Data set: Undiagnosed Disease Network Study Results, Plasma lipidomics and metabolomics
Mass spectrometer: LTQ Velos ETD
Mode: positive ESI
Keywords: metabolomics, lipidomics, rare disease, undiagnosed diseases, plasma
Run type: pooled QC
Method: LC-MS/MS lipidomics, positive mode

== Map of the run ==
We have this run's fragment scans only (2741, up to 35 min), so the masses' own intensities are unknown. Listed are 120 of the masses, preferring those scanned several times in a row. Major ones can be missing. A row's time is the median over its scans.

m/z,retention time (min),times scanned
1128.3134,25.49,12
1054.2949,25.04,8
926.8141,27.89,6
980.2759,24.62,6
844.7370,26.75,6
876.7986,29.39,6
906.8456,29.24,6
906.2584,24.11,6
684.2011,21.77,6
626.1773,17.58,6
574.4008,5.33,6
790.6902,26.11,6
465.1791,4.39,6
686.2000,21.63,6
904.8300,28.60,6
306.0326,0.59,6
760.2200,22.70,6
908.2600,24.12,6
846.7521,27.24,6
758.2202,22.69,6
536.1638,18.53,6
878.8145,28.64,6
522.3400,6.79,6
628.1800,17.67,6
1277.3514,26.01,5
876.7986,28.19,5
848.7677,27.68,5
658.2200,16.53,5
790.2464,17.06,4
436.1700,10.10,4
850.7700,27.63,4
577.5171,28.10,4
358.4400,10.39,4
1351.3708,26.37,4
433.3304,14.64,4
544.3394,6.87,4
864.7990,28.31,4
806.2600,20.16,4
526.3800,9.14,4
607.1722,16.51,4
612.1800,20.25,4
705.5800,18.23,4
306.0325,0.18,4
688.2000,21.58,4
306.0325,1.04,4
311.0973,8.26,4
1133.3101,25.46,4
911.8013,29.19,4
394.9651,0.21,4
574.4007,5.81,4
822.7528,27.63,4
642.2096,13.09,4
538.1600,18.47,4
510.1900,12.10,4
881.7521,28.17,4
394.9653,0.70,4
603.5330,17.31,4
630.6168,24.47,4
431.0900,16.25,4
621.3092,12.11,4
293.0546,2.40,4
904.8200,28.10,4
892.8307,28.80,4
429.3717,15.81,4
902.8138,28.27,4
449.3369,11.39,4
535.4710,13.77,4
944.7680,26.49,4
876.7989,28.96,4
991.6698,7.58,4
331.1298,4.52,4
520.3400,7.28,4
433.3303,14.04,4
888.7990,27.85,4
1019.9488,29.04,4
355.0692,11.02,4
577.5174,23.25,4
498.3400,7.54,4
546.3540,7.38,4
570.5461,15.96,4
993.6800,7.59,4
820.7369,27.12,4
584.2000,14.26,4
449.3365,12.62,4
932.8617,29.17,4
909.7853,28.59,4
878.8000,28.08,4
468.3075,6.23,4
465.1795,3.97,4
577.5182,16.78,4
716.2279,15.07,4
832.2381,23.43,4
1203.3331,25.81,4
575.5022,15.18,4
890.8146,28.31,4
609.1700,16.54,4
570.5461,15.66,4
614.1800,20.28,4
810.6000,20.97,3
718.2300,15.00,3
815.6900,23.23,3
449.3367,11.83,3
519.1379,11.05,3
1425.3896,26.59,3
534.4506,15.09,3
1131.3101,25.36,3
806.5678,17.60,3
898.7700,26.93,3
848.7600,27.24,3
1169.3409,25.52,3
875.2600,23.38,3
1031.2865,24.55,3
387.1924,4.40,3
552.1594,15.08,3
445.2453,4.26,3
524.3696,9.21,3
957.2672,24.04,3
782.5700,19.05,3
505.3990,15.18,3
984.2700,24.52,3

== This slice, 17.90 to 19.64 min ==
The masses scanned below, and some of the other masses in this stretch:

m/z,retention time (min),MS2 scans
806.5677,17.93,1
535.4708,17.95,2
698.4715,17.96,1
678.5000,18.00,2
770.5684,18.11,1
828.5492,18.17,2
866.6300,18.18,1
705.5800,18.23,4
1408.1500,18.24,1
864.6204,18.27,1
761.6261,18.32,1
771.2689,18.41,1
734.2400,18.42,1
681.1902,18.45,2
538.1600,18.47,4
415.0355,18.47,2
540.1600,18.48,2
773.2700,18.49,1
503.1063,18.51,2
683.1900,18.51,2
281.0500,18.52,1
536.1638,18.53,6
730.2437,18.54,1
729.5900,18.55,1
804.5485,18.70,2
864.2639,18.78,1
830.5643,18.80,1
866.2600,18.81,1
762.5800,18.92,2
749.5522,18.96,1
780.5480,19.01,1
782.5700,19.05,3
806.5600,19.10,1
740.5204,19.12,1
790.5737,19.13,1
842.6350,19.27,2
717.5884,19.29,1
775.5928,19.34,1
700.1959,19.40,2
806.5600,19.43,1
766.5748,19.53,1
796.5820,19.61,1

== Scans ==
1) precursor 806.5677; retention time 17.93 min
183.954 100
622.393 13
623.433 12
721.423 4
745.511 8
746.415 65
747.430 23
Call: Tentative composition C46H81NO8P+. This scan alone may not settle the call. Some main peaks are unassigned, so the spectrum may be mixed.

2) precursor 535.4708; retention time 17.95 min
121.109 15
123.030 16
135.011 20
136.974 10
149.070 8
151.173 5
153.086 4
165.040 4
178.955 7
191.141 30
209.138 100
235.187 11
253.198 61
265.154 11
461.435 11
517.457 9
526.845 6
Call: Ion formula C34H63O4+; adduct and structure open. This scan alone may not settle the call. Some main peaks are unassigned, so the spectrum may be mixed.

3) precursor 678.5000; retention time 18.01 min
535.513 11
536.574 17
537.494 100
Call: Tentative composition C44H69ClNO2+. This scan alone may not settle the call.

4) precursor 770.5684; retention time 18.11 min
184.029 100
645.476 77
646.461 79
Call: Tentative composition C43H81NO8P+.

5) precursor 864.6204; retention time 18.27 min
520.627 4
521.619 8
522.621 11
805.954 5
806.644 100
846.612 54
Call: Tentative composition C46H88NO13+. The selected precursor is its M+2 isotope peak.

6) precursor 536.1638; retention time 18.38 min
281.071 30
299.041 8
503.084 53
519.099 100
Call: Reads as siloxane background ion. This scan alone may not settle the call. Estimated probability 0.93.

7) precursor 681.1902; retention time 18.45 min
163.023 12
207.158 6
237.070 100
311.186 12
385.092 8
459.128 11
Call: Candidate ion formulas, none certain: C33H33N2O14+, score 0.10. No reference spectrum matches.

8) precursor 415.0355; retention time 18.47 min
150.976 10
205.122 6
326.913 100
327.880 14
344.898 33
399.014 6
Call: Reads as inorganic or metal-containing ion. This scan alone may not settle the call. Estimated probability 0.78.

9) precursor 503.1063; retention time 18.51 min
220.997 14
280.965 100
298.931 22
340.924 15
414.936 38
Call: Reads as inorganic or metal-containing ion. Estimated probability 0.80.

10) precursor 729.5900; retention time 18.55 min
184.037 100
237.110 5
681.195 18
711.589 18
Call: A weak lead: SM 36:2;O2, C41H81N2O6P, [M+H]+. This scan alone may not settle the call. Estimated probability 0.67.
Assigned peaks: m/z 184.037 C4H11NO5P+

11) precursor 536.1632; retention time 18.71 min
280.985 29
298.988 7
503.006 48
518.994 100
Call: Reads as siloxane background ion. This scan alone may not settle the call. Estimated probability 0.93.

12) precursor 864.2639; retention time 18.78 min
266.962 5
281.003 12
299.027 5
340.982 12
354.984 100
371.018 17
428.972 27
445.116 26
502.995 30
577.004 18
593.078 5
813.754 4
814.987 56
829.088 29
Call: Reads as siloxane background ion. This scan alone may not settle the call. Estimated probability 0.93.

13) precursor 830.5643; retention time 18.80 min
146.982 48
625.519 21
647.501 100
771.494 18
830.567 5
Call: C46H82NNaO8P+; most likely C46H82NO8P as [M+Na]+. No structure assigned. Estimated probability 0.78. Likely class: Glycerophospholipids.
Assigned peaks: m/z 146.982 C2H5NaO4P+ | m/z 625.519 C41H69O4+ | m/z 771.494 C43H73NaO8P+ (C3H9N lost) | m/z 830.567 C46H82NNaO8P+ precursor

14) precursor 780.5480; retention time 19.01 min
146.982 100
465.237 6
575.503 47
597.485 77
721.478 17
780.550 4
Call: C42H80NNaO8P+; most likely C42H80NO8P as [M+Na]+. No structure assigned. Estimated probability 0.83. Likely class: Glycerophospholipids.
Assigned peaks: m/z 146.982 C2H5NaO4P+ | m/z 465.237 C23H39NaO6P+ | m/z 575.503 C37H67O4+ | m/z 721.478 C39H71NaO8P+ (C3H9N lost) | m/z 780.550 C42H80NNaO8P+ precursor

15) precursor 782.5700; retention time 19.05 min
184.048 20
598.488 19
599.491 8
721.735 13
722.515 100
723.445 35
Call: Tentative composition C44H81NO8P+. This scan alone may not settle the call.

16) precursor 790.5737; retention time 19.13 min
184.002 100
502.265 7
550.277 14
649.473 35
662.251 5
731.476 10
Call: C46H81NO7P+; most likely C46H80NO7P as [M+H]+. No structure assigned. This scan alone may not settle the call. Estimated probability 0.79.

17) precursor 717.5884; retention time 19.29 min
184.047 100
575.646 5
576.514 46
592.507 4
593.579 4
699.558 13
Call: Ion formula C40H82N2O6P+; adduct and structure open. This scan alone may not settle the call.

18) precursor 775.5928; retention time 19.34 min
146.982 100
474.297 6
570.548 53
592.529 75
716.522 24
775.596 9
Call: Tentative composition C42H84N2O8P+. This scan alone may not settle the call. Estimated probability 0.80.
Assigned peaks: m/z 474.297 C24H45NO6P+ | m/z 592.529 C37H70NO4+ | m/z 716.522 C39H75NO8P+ (C3H9N lost) | m/z 775.596 C42H84N2O8P+ precursor

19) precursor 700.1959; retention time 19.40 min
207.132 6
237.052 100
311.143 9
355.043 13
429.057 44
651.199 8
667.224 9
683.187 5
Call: Reads as siloxane background ion. This scan alone may not settle the call. Estimated probability 0.93.

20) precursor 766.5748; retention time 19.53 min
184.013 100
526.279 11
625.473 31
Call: Tentative composition C44H81NO7P+. Estimated probability 0.77. Likely class: Glycerophospholipids. This scan alone may not settle the call.

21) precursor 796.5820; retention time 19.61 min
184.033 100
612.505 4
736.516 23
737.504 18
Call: Tentative composition C45H83NO8P+. This scan alone may not settle the call.

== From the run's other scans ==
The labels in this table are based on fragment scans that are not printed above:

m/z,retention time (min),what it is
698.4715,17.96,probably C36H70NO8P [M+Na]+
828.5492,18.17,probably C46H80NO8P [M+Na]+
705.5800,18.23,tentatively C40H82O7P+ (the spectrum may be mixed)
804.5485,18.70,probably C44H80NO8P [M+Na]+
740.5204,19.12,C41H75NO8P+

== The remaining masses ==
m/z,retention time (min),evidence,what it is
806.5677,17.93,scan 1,tentatively C46H81NO8P+ (the spectrum may be mixed)
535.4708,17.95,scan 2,probably C34H63O4+ (the spectrum may be mixed)
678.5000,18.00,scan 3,tentatively C44H69ClNO2+
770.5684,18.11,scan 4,tentatively C43H81NO8P+
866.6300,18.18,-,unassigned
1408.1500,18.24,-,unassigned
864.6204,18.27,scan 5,perhaps an isotope peak of C46H88NO13+
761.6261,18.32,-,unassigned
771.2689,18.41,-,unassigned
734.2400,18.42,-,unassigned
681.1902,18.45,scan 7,unassigned
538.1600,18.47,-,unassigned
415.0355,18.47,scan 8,probably an inorganic or metal-containing ion
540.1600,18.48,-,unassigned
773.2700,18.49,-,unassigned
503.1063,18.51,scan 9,probably an inorganic or metal-containing ion
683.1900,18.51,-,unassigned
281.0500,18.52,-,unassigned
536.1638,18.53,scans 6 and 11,probably a siloxane background ion
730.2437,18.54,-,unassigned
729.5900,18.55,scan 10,"tentatively SM 36:2;O2, C41H81N2O6P [M+H]+"
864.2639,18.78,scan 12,probably a siloxane background ion
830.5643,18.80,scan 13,probably C46H82NO8P [M+Na]+
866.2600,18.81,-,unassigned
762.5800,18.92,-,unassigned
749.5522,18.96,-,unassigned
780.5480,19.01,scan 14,probably C42H80NO8P [M+Na]+
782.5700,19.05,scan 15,tentatively C44H81NO8P+
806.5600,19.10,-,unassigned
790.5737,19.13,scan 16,probably C46H80NO7P [M+H]+
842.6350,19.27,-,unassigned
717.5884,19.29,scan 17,probably C40H82N2O6P+
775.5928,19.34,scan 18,tentatively C42H84N2O8P+
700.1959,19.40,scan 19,probably a siloxane background ion
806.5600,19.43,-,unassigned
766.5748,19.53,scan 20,tentatively C44H81NO7P+
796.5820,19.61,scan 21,tentatively C45H83NO8P+